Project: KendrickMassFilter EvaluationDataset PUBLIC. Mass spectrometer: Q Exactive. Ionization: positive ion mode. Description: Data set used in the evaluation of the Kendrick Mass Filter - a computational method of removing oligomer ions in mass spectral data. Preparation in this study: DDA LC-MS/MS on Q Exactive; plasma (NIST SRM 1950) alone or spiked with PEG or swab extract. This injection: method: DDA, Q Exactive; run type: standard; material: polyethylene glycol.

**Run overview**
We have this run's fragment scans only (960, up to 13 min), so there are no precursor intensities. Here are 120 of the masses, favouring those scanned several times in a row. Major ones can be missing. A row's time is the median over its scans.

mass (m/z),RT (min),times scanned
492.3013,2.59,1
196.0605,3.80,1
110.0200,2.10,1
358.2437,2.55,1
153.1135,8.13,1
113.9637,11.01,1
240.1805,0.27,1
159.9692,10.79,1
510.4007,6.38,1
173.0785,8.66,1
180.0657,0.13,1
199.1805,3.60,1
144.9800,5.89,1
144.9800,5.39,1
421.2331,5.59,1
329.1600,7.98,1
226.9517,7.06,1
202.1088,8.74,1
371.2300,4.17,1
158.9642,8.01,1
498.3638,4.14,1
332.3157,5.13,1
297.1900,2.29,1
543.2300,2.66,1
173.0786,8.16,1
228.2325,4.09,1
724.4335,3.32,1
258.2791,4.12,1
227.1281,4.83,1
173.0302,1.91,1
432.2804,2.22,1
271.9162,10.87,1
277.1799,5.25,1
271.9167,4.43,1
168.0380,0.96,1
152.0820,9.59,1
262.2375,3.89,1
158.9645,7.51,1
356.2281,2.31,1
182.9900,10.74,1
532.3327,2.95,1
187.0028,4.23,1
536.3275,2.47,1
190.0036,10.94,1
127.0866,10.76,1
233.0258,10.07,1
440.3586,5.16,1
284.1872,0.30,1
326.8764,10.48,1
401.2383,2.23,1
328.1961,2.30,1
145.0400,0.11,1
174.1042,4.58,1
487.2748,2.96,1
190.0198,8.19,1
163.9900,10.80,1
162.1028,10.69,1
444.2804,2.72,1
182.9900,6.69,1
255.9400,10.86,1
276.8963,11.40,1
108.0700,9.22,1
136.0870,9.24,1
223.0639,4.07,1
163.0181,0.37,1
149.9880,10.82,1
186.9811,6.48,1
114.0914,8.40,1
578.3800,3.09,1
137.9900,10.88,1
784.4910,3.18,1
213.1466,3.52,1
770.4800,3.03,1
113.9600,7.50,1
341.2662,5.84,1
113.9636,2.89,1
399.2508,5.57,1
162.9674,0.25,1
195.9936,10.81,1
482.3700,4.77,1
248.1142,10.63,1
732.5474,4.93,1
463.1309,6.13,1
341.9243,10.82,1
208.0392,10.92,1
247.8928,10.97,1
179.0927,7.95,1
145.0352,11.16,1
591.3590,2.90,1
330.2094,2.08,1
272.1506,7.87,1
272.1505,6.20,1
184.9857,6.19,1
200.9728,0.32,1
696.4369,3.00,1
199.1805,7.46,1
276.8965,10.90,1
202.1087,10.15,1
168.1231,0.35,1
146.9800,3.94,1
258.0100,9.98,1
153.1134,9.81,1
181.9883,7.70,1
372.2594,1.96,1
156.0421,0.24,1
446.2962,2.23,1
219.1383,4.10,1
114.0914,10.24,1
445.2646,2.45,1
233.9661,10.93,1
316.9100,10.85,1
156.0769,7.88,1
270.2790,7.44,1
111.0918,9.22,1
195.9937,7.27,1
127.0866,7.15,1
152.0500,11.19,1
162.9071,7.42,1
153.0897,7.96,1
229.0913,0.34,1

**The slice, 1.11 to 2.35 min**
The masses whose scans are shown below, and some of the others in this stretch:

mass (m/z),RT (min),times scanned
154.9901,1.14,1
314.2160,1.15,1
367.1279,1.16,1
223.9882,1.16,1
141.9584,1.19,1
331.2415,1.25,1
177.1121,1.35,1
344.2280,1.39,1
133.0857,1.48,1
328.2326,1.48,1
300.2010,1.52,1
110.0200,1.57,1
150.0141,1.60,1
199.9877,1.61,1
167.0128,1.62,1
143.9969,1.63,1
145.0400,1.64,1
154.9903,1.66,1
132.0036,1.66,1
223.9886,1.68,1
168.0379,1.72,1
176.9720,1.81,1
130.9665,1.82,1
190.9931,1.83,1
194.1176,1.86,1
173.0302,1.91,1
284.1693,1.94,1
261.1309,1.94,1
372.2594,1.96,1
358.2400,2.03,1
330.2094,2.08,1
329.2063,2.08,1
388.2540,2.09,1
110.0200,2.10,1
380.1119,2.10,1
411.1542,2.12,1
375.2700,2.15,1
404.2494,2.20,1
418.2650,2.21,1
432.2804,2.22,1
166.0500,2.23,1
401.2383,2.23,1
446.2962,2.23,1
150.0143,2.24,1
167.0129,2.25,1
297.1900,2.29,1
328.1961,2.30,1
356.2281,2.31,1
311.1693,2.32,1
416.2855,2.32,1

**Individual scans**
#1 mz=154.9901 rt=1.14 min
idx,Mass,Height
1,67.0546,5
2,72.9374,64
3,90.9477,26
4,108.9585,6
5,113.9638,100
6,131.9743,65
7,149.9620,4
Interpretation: Likely inorganic or metal-containing ion.

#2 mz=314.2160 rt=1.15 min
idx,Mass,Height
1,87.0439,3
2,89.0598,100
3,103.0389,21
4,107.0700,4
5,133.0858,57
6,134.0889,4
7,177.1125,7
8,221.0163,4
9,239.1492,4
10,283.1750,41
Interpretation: Likely formula C13H28O7 ([M+NH4]+, ion C13H32NO7+).
Candidates for C13H28O7 [M+NH4]+, with the chance of each: hexaethylene glycol monomethyl ether, COCCOCCOCCOCCOCCOCCO: 46%; other: 54%
Peak assignments: 283.1750: C12H27O7+ (CH5N lost); 133.0858: C6H13O3+; 103.0389: C4H7O3+; 89.0598: C4H9O2+

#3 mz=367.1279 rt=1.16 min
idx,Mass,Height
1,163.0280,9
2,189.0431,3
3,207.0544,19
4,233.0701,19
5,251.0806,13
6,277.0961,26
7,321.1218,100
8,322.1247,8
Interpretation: Losses from the precursor: CH2O2 to 321.1218. Formula candidates: C16H25NaO6P+ 0.25.

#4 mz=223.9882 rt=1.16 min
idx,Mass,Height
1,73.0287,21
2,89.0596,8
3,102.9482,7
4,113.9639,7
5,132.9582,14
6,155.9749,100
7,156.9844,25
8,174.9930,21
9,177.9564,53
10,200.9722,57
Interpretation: Likely inorganic or metal-containing ion.

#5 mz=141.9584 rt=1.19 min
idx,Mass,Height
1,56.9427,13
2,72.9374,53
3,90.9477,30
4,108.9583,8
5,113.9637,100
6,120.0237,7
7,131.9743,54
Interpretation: Likely inorganic or metal-containing ion.

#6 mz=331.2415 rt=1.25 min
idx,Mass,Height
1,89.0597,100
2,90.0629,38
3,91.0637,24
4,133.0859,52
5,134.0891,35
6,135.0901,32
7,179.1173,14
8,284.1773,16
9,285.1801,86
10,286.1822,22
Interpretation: Low-mass fragments fit 89.0597 C4H9O2+.

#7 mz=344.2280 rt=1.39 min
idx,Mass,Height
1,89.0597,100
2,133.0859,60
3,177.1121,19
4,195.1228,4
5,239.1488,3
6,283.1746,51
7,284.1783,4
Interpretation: heptaethylene glycol, OCCOCCOCCOCCOCCOCCOCCO or a close isomer (C14H30O8, [M+NH4]+). Likely class: Organooxygen compounds.
Candidates for C14H30O8 [M+NH4]+, with the chance of each: heptaethylene glycol, OCCOCCOCCOCCOCCOCCOCCO: 47%; other: 53%
Peak assignments: 283.1746: C12H27O7+ (C2H7NO lost); 177.1121: C8H17O4+; 133.0859: C6H13O3+; 89.0597: C4H9O2+

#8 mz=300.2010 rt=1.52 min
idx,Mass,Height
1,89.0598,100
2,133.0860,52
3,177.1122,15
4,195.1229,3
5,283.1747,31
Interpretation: Hexaethylene glycol, OCCOCCOCCOCCOCCOCCO or a close isomer (C12H26O7, [M+NH4]+). Likely class: Organooxygen compounds.
Candidates for C12H26O7 [M+NH4]+, with the chance of each: Hexaethylene glycol, OCCOCCOCCOCCOCCOCCO: 47%; other: 53%
Peak assignments: 283.1747: C12H27O7+ (NH3 lost); 133.0860: C6H13O3+; 89.0598: C4H9O2+

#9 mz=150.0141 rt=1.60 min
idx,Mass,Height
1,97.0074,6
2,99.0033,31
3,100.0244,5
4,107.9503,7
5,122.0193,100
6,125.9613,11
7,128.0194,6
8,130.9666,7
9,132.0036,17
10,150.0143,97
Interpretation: Losses from the precursor: H2O to 132.0036, CO to 122.0193.

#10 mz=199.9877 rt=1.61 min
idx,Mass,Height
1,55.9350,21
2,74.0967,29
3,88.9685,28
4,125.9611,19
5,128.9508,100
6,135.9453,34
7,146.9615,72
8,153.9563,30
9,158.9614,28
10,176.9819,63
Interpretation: Likely inorganic or metal-containing ion.

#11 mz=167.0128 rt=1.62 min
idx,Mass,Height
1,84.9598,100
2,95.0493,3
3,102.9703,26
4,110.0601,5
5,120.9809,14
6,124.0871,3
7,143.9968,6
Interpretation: Likely inorganic or metal-containing ion.

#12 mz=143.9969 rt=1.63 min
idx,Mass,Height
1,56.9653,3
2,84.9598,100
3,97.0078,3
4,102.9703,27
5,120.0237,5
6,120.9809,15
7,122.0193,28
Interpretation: Likely inorganic or metal-containing ion.

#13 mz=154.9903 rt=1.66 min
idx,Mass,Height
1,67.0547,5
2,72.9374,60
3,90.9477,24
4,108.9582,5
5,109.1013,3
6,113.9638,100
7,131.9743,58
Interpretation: Likely inorganic or metal-containing ion.

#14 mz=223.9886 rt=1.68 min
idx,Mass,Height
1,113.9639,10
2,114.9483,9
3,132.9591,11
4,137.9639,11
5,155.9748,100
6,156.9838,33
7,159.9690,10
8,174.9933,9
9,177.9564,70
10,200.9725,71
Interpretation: Likely inorganic or metal-containing ion.

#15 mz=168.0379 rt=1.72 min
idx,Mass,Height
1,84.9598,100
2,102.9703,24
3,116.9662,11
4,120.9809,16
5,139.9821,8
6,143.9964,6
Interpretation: Likely inorganic or metal-containing ion.

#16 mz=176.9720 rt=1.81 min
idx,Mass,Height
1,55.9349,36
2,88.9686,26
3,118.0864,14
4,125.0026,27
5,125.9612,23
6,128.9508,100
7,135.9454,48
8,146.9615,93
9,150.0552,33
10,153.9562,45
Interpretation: Likely inorganic or metal-containing ion.

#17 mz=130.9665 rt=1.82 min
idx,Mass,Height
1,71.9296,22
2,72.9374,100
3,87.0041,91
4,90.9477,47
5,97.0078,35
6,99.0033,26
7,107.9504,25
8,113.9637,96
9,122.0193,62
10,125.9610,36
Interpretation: Reads as iron adduct ion (FeC2H5NO2+).

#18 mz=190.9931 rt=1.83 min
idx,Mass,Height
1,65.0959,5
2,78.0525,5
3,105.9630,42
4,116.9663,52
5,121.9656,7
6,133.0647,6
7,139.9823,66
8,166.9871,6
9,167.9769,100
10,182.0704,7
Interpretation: Likely inorganic or metal-containing ion.

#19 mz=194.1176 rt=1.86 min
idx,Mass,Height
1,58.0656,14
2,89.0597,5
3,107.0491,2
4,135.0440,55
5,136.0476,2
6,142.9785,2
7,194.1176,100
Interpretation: Likely formula C11H16NO2 ([M]+, ion C11H16NO2+).
Candidates for C11H16NO2 [M]+, with the chance of each: (4-carboxyphenyl)methyl-trimethylazanium, C[N+](C)(C)Cc1ccc(C(=O)O)cc1: 52%; (3-carboxyphenyl)methyl-trimethylazanium, C[N+](C)(C)Cc1cccc(C(=O)O)c1: 6%; other: 42%
Peak assignments: 194.1176: C11H16NO2+ precursor; 135.0440: C8H7O2+ (C3H9N lost); 107.0491: C7H7O+ (C4H9NO lost); 58.0656: C3H8N+ (C8H8O2 lost)

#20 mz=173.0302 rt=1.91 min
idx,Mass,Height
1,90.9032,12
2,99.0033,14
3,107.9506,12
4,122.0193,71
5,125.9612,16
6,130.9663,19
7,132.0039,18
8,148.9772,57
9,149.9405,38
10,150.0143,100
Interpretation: Likely inorganic or metal-containing ion.

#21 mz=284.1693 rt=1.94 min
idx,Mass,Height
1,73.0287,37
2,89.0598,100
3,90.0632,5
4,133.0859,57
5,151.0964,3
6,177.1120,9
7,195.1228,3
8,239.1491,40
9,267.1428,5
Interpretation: Likely formula C11H22O7 ([M+NH4]+, ion C11H26NO7+). Likely class: Carboxylic acids and derivatives.
Candidates for C11H22O7 [M+NH4]+, with the chance of each: O=COCCOCCOCCOCCOCCO (in silico): 21%; other: 79%
Peak assignments: 239.1491: C10H23O6+ (CH3NO lost); 177.1120: C8H17O4+ (C3H9NO3 lost); 133.0859: C6H13O3+ (C5H13NO4 lost); 89.0598: C4H9O2+ (C7H17NO5 lost); 73.0287: C3H5O2+

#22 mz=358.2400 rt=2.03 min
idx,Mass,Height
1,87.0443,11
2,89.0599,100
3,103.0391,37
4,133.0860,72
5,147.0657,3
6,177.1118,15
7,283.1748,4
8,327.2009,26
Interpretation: Low-mass fragments fit 133.0860 C6H13O3+, 103.0391 C4H7O3+, 89.0599 C4H9O2+, 87.0443 C4H7O2+.

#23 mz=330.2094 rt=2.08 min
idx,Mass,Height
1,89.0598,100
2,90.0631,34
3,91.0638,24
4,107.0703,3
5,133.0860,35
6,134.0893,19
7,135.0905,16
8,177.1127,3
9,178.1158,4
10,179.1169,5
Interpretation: Low-mass fragments fit 133.0860 C6H13O3+, 89.0598 C4H9O2+.

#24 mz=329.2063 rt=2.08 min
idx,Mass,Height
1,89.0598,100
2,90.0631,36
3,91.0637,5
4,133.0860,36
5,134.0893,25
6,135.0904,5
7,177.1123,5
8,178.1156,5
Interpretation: Low-mass fragments fit 133.0860 C6H13O3+, 89.0598 C4H9O2+.

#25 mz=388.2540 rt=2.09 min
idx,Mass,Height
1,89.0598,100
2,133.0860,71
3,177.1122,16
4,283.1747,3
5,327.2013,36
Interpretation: Likely Octaethylene glycol, OCCOCCOCCOCCOCCOCCOCCOCCO (C16H34O9, [M+NH4]+). Likely class: Organooxygen compounds.
Candidates for C16H34O9 [M+NH4]+, with the chance of each: Octaethylene glycol, OCCOCCOCCOCCOCCOCCOCCOCCO: 88%; other: 12%
Peak assignments: 327.2013: C14H31O8+ (C2H7NO lost); 177.1122: C8H17O4+; 133.0860: C6H13O3+; 89.0598: C4H9O2+

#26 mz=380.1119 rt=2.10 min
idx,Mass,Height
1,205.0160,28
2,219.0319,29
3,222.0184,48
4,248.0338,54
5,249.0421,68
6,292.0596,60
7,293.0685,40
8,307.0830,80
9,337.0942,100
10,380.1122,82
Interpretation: Formula candidates: C13H22N3O8S+ 0.36.

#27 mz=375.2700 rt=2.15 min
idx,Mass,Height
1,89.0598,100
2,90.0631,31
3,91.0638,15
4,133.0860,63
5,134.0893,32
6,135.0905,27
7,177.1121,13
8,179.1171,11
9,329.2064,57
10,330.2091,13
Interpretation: Low-mass fragments fit 133.0860 C6H13O3+, 89.0598 C4H9O2+.

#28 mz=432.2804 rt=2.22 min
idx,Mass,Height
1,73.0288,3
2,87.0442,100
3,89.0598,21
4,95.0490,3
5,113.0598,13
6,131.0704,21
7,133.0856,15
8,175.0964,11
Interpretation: Likely Nonaethylene glycol, OCCOCCOCCOCCOCCOCCOCCOCCOCCO (C18H38O10, [M+NH4]+). Likely class: Organooxygen compounds.
Candidates for C18H38O10 [M+NH4]+, with the chance of each: Nonaethylene glycol, OCCOCCOCCOCCOCCOCCOCCOCCOCCO: 79%; other: 21%
Peak assignments: 175.0964: C8H15O4+; 133.0856: C6H13O3+; 131.0704: C6H11O3+; 113.0598: C6H9O2+; 89.0598: C4H9O2+; 87.0442: C4H7O2+

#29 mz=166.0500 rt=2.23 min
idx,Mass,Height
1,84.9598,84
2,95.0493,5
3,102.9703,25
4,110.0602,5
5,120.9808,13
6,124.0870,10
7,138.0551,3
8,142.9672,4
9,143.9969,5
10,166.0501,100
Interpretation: Reads as calcium adduct ion (CaC2H12N3O3+).

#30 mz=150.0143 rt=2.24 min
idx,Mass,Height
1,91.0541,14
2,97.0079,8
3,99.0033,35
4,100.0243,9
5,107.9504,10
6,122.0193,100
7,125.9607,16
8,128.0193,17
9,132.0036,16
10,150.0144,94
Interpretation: Losses from the precursor: H2O to 132.0036, CO to 122.0193.

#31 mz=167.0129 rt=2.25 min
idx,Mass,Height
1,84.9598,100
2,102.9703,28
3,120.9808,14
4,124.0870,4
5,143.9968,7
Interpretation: Likely inorganic or metal-containing ion.

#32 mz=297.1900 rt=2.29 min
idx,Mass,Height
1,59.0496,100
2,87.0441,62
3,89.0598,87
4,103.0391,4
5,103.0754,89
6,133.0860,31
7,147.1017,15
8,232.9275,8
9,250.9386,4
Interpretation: Tentatively hexaethylene glycol monomethyl ether, COCCOCCOCCOCCOCCOCCO (C13H28O7, [M+H]+). Likely class: Organooxygen compounds.
Candidates for C13H28O7 [M+H]+, with the chance of each: hexaethylene glycol monomethyl ether, COCCOCCOCCOCCOCCOCCO: 69%; other: 31%
Peak assignments: 147.1017: C7H15O3+ (C6H14O4 lost); 133.0860: C6H13O3+ (C7H16O4 lost); 103.0754: C5H11O2+ (C8H18O5 lost); 89.0598: C4H9O2+; 87.0441: C4H7O2+; 59.0496: C3H7O+

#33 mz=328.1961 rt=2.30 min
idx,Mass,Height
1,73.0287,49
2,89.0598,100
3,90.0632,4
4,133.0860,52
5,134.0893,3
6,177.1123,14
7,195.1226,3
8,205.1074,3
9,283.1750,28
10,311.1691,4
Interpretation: Likely O=COCCOCCOCCOCCOCCOCCO (C13H26O8, [M+NH4]+). Likely class: Carboxylic acids and derivatives.
Candidates for C13H26O8 [M+NH4]+, with the chance of each: O=COCCOCCOCCOCCOCCOCCO: 75%; other: 25%
Peak assignments: 283.1750: C12H27O7+ (CH3NO lost); 177.1123: C8H17O4+ (C5H13NO4 lost); 133.0860: C6H13O3+ (C7H17NO5 lost); 89.0598: C4H9O2+; 73.0287: C3H5O2+

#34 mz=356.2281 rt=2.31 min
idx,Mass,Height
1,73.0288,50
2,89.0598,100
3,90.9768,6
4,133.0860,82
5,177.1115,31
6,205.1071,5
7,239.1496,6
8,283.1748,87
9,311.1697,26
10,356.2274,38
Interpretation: Tentative composition C15H34NO8+.
Candidates for C15H30O8 [M+NH4]+, with the chance of each: CCOC(=O)CCOCCOCCOCCOCCOCCO: 6%; O=CCCOCCOCCOCCOCCOCCOCCO (in silico): 5%; OCCOCCOCCOCCOCCOCCOCC1CO1: 4%; other: 85%
Peak assignments: 356.2274: C15H34NO8+ precursor; 311.1697: C13H27O8+ (C2H7N lost); 283.1748: C12H27O7+ (C3H7NO lost); 239.1496: C10H23O6+ (C5H11NO2 lost); 177.1115: C8H17O4+ (C7H17NO4 lost); 133.0860: C6H13O3+; 89.0598: C4H9O2+; 73.0288: C3H5O2+

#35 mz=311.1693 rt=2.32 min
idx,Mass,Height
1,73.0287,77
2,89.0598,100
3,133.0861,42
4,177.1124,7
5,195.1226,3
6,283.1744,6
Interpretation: Elutes with scan 33, and the two masses fit one molecule, C13H26O8, as [M+NH4]+ there and [M+H]+ here. Likely O=COCCOCCOCCOCCOCCOCCO (C13H26O8, [M+H]+). Likely class: Carboxylic acids and derivatives.
Candidates for C13H26O8 [M+H]+, with the chance of each: O=COCCOCCOCCOCCOCCOCCO: 71%; O=C(O)CCOCCOCCOCCOCCOCCO: 3%; other: 26%
Peak assignments: 177.1124: C8H17O4+ (C5H10O4 lost); 133.0861: C6H13O3+ (C7H14O5 lost); 89.0598: C4H9O2+; 73.0287: C3H5O2+

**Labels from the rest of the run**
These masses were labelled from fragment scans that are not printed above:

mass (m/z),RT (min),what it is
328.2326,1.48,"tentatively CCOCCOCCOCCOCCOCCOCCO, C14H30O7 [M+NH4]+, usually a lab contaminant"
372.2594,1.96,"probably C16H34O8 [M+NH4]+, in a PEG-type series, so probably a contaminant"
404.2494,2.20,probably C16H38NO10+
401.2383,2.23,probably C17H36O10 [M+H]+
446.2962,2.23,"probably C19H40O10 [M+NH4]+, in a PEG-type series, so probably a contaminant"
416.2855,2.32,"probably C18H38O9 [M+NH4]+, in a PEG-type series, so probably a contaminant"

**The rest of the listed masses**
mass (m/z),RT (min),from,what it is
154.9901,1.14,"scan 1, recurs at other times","probably an inorganic or metal-containing ion (perhaps background, or a peak's tail)"
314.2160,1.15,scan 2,probably C13H28O7 [M+NH4]+
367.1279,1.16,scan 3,unassigned
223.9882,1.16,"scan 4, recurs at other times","probably an inorganic or metal-containing ion (perhaps background, or a peak's tail)"
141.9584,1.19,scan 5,probably an inorganic or metal-containing ion
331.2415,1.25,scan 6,unassigned
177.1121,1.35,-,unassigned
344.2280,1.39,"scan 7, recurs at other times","heptaethylene glycol or an isomer, C14H30O8 [M+NH4]+, usually a lab contaminant (perhaps background, or a peak's tail)"
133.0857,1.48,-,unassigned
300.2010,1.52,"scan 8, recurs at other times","Hexaethylene glycol or an isomer, C12H26O7 [M+NH4]+, usually a lab contaminant (perhaps background, or a peak's tail)"
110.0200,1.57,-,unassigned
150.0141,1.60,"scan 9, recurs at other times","unassigned (perhaps background, or a peak's tail)"
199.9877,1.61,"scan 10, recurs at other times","probably an inorganic or metal-containing ion (perhaps background, or a peak's tail)"
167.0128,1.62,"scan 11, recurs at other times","probably an inorganic or metal-containing ion (perhaps background, or a peak's tail)"
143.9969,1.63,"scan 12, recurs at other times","probably an inorganic or metal-containing ion (perhaps background, or a peak's tail)"
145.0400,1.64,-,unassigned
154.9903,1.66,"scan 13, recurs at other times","probably an inorganic or metal-containing ion (perhaps background, or a peak's tail)"
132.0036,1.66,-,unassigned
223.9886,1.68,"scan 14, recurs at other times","probably an inorganic or metal-containing ion (perhaps background, or a peak's tail)"
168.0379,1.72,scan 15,probably an inorganic or metal-containing ion
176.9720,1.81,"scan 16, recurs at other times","probably an inorganic or metal-containing ion (perhaps background, or a peak's tail)"
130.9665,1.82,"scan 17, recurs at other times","probably an iron adduct ion (perhaps background, or a peak's tail)"
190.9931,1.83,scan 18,probably an inorganic or metal-containing ion
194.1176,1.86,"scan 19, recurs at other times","probably C11H16NO2 [M]+ (perhaps background, or a peak's tail)"
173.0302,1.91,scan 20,probably an inorganic or metal-containing ion
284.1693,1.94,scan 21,probably C11H22O7 [M+NH4]+
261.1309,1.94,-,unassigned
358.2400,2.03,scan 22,unassigned
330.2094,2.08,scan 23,unassigned
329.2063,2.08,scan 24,unassigned
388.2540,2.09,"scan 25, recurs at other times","likely Octaethylene glycol, C16H34O9 [M+NH4]+, usually a lab contaminant (perhaps background, or a peak's tail)"
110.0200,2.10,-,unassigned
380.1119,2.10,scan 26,unassigned
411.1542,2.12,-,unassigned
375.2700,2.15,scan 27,unassigned
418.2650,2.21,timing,probably [M+NH4]+ of the molecule that gives 401.2383 (C17H36O10)
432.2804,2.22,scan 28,"likely Nonaethylene glycol, C18H38O10 [M+NH4]+, usually a lab contaminant"
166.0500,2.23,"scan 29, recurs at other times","probably a calcium adduct ion (perhaps background, or a peak's tail)"
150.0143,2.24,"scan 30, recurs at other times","unassigned (perhaps background, or a peak's tail)"
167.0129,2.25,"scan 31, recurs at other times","probably an inorganic or metal-containing ion (perhaps background, or a peak's tail)"
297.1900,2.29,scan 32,"tentatively hexaethylene glycol monomethyl ether, C13H28O7 [M+H]+, usually a lab contaminant"
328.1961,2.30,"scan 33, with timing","probably [M+NH4]+ of the molecule that gives 311.1693 (likely O=COCCOCCOCCOCCOCCOCCO), usually a lab contaminant"
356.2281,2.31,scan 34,"tentatively C15H34NO8+, in a PEG-type series, so probably a contaminant"
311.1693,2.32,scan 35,"likely O=COCCOCCOCCOCCOCCOCCO, C13H26O8 [M+H]+, usually a lab contaminant"

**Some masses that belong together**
- At 2.23 min, 2 masses probably come from one molecule, C17H36O10: 401.2383 [M+H]+ and 418.2650 [M+NH4]+.
- At 2.32 min, 2 masses probably come from one molecule, likely O=COCCOCCOCCOCCOCCOCCO (C13H26O8), usually a lab contaminant: 311.1693 [M+H]+ and 328.1961 [M+NH4]+.